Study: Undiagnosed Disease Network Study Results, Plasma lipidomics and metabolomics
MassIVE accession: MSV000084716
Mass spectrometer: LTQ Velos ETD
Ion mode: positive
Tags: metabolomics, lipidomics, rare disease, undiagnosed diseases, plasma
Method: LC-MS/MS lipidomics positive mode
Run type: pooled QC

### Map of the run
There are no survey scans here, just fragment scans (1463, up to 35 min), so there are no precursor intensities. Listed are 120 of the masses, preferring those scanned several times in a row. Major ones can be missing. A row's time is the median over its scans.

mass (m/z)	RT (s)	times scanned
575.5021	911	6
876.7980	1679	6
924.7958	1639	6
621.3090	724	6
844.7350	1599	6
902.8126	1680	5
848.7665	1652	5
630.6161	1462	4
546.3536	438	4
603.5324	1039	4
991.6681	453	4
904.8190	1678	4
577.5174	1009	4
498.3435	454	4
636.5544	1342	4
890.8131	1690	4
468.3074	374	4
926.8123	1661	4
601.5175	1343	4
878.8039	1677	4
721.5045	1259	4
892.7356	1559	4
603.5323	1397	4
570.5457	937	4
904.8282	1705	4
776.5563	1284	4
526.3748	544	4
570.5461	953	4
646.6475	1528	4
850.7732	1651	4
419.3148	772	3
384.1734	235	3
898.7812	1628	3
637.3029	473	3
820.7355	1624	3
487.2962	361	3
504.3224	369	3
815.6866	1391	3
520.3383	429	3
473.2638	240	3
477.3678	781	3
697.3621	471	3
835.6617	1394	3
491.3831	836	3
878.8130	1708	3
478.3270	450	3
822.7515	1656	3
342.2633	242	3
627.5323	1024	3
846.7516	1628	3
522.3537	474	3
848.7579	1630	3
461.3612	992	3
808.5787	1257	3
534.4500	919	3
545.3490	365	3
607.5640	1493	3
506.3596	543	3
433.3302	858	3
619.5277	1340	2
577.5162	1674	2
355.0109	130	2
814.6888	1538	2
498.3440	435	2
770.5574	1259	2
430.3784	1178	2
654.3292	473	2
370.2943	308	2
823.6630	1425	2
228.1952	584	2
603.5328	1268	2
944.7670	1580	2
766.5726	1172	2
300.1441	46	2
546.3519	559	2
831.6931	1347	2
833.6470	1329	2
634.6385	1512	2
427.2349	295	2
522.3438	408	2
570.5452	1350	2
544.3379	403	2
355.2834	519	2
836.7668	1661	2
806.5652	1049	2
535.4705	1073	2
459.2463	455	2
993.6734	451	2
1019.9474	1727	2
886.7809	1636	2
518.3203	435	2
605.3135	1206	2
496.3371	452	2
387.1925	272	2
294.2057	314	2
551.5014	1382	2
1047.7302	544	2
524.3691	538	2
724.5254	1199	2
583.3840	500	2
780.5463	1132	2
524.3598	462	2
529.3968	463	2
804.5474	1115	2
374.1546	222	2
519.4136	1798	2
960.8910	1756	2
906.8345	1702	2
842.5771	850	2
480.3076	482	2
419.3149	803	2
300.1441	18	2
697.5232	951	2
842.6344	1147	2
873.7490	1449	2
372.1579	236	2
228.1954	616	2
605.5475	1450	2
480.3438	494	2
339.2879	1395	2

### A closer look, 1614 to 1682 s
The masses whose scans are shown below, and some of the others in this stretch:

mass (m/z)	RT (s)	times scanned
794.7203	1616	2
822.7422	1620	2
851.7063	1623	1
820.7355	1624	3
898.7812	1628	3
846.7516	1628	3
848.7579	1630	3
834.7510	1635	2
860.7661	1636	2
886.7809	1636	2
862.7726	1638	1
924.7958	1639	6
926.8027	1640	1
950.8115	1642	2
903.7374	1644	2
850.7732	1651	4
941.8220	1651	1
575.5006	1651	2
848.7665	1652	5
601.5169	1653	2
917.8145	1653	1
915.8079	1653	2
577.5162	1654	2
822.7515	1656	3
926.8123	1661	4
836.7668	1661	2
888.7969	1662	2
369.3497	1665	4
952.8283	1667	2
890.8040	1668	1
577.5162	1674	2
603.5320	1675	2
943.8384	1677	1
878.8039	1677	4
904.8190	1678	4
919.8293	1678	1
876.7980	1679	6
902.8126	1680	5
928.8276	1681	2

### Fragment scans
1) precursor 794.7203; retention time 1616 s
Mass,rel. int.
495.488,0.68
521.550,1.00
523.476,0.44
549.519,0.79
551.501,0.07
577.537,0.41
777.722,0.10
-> Tentative composition C49H96NO6+.

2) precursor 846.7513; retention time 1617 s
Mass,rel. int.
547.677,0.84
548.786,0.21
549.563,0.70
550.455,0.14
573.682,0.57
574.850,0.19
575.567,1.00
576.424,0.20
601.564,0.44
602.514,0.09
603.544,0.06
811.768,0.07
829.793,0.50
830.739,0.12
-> Composition C53H100NO6+; not identified further. This scan alone may not settle the call.

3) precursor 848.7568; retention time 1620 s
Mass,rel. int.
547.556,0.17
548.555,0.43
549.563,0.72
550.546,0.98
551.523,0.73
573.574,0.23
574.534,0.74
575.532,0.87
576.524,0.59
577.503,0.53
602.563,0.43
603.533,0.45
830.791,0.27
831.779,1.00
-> Tentative composition C53H100NO6+. What was isolated is the M+2 isotope of that ion.

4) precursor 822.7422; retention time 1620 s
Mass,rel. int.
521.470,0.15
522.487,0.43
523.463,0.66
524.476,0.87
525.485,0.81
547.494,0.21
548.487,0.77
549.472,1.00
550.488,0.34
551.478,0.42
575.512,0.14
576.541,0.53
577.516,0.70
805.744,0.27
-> Tentative composition C51H98NO6+. What was isolated is the M+2 isotope of that ion. Estimated probability 0.61.

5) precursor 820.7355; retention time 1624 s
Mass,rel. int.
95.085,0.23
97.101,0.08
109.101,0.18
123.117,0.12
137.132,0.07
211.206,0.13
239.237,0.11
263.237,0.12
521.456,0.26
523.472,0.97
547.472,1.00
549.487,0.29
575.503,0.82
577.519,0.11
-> [M+NH4]+ of TG 48:2, C51H94O6 (rule-based lipid annotation).

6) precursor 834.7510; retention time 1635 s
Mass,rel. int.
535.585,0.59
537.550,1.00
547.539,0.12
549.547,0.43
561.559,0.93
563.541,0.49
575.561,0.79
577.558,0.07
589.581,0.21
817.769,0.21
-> Tentative composition C52H100NO6+. Estimated probability 0.73.

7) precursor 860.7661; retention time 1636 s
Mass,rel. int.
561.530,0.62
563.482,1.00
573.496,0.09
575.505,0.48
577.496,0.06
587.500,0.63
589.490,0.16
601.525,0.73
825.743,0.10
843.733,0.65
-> Tentative composition C54H102NO6+. This scan alone may not settle the call.

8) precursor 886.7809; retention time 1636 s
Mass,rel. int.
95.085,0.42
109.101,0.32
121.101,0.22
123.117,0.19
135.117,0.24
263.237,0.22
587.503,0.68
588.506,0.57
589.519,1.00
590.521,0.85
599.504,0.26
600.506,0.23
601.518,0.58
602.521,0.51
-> triacylglycerol; TG 53:4; C56H100O6; [M+NH4]+.

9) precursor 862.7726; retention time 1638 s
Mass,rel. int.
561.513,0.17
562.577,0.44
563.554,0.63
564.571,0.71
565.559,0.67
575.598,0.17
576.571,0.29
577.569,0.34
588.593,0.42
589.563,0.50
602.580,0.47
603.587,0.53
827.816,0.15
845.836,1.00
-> Tentative composition C54H102NO6+. What was isolated is the M+2 isotope of that ion.

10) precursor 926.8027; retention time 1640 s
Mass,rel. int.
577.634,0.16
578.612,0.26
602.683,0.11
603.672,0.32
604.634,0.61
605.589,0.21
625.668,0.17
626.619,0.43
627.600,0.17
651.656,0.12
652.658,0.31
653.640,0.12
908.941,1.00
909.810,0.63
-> Tentative composition C59H106NO6+. What was isolated is the M+2 isotope of that ion.

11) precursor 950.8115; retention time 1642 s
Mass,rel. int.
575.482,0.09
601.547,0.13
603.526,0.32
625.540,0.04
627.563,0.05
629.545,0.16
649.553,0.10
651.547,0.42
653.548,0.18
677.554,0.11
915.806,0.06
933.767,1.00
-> Tentative composition C61H108NO6+.

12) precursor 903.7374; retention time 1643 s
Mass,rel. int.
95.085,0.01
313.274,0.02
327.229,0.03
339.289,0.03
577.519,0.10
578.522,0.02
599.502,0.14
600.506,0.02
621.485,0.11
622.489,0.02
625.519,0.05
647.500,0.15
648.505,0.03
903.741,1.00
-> Likely formula C57H100O6 ([M+Na]+, ion C57H100NaO6+). Estimated probability 0.96. Likely class: Glycerolipids.

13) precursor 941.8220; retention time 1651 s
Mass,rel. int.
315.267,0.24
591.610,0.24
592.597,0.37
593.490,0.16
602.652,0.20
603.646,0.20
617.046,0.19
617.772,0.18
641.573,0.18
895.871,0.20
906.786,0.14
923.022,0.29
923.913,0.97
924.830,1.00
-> Mass differences fit H2O + NH3 to 906.786. Tentative composition C59H109N2O6+. This ion alone may not settle the call.

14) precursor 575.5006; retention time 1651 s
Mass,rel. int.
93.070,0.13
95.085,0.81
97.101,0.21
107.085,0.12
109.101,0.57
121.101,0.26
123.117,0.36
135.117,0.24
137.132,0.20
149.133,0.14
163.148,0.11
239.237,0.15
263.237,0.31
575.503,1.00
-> Composition C37H67O4+; not identified further. Estimated probability 0.99. Likely class: Glycerolipids.

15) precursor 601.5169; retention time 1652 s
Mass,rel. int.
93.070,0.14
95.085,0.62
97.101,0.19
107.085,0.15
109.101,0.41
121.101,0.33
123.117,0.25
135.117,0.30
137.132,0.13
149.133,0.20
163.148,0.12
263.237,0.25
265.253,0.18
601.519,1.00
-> Tentative composition C39H69O4+. Estimated probability 0.85.

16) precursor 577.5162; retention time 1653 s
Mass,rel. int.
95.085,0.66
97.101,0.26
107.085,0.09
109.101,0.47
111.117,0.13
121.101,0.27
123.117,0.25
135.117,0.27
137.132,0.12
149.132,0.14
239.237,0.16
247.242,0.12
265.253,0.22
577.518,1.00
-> Composition C37H69O4+; not identified further. Estimated probability 1.00. Likely class: Glycerolipids.

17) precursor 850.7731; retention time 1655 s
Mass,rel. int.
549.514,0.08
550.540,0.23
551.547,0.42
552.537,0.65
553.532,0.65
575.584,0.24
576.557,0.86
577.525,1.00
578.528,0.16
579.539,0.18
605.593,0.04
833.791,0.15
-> Composition C53H102NO6+; not identified further. What was isolated is the M+2 isotope of that ion.

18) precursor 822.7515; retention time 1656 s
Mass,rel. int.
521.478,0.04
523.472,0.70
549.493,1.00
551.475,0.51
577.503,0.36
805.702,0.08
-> Composition C51H100NO6+; not identified further.

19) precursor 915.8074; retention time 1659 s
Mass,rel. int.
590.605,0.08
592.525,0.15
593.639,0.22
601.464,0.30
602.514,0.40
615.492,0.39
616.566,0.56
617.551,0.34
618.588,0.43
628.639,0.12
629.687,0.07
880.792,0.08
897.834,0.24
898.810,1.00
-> Composition C57H107N2O6+; not identified further. This ion alone may not settle the call. Estimated probability 0.92.

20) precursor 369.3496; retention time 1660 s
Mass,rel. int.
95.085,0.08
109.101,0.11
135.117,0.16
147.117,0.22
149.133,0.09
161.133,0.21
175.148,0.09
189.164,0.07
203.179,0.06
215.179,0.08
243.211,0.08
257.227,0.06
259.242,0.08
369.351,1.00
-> Composition C27H45+; not identified further. Estimated probability 1.00. Likely class: Steroids and steroid derivatives.

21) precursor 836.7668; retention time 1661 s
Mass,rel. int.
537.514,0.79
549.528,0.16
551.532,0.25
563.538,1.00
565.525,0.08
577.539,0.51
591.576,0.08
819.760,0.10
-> Composition C52H102NO6+; not identified further. This scan alone may not settle the call.

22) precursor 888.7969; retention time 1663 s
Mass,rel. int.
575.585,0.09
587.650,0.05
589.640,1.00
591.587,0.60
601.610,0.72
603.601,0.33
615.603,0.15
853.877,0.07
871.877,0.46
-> Composition C56H106NO6+; not identified further. This scan alone may not settle the call.

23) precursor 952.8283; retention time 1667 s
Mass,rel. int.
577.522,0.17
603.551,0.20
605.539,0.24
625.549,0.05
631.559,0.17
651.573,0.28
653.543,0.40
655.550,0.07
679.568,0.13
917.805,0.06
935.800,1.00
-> Composition C61H110NO6+; not identified further.

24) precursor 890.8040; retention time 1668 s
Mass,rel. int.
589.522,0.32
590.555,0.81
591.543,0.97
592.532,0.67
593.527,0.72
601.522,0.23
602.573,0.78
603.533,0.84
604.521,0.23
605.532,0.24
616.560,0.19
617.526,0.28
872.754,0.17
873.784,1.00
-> Tentative composition C56H106NO6+. What was isolated is the M+2 isotope of that ion.

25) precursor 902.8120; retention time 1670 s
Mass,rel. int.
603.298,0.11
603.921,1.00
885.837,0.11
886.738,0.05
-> Composition C57H108NO6+; not identified further. Much of the strong signal is not assigned to this ion.

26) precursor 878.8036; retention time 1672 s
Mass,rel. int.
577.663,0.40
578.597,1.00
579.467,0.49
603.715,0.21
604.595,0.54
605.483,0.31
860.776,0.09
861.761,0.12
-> Tentative composition C55H106NO6+. What was isolated is the M+2 isotope of that ion.

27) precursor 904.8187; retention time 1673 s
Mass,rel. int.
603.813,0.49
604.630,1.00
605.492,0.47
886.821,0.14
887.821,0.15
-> Tentative composition C57H108NO6+. What was isolated is the M+2 isotope of that ion.

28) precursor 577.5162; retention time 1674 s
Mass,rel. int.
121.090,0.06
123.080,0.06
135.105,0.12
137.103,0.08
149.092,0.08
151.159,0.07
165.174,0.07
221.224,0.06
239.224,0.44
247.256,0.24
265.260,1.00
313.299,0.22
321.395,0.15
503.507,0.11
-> Composition C37H69O4+; not identified further. This scan alone may not settle the call. Much of the strong signal is not assigned to this ion.

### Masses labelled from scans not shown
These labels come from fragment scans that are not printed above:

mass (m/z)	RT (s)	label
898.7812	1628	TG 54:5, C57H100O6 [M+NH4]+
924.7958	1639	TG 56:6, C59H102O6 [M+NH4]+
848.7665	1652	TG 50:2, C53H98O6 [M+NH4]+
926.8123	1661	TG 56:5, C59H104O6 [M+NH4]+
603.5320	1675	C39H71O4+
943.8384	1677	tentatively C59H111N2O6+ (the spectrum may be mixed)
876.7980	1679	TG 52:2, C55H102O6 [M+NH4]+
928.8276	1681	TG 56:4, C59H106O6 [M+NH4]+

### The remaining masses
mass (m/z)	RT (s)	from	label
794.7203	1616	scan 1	tentatively C49H96NO6+
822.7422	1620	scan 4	perhaps an isotope peak of C51H98NO6+
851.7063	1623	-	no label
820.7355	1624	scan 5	TG 48:2, C51H94O6 [M+NH4]+
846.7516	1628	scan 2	probably C53H100NO6+
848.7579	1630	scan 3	perhaps an isotope peak of C53H100NO6+
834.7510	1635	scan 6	tentatively C52H100NO6+
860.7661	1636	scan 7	tentatively C54H102NO6+
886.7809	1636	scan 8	TG 53:4, C56H100O6 [M+NH4]+
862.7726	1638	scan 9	perhaps an isotope peak of C54H102NO6+
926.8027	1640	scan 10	perhaps an isotope peak of C59H106NO6+
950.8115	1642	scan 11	tentatively C61H108NO6+
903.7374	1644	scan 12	probably C57H100O6 [M+Na]+
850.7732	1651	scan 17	perhaps an isotope peak of C53H102NO6+
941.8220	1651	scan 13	tentatively C59H109N2O6+
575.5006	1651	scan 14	C37H67O4+
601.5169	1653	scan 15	tentatively C39H69O4+
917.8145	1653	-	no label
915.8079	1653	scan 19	probably C57H107N2O6+
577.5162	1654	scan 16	C37H69O4+
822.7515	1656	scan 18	probably C51H100NO6+
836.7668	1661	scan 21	probably C52H102NO6+
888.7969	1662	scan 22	probably C56H106NO6+
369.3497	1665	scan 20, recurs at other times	C27H45+ (perhaps background, or a peak's tail)
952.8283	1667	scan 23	probably C61H110NO6+
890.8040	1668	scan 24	perhaps an isotope peak of C56H106NO6+
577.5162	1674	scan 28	probably C37H69O4+ (the spectrum may be mixed)
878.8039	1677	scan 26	perhaps an isotope peak of C55H106NO6+
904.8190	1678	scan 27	perhaps an isotope peak of C57H108NO6+
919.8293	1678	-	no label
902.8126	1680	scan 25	probably C57H108NO6+ (the spectrum may be mixed)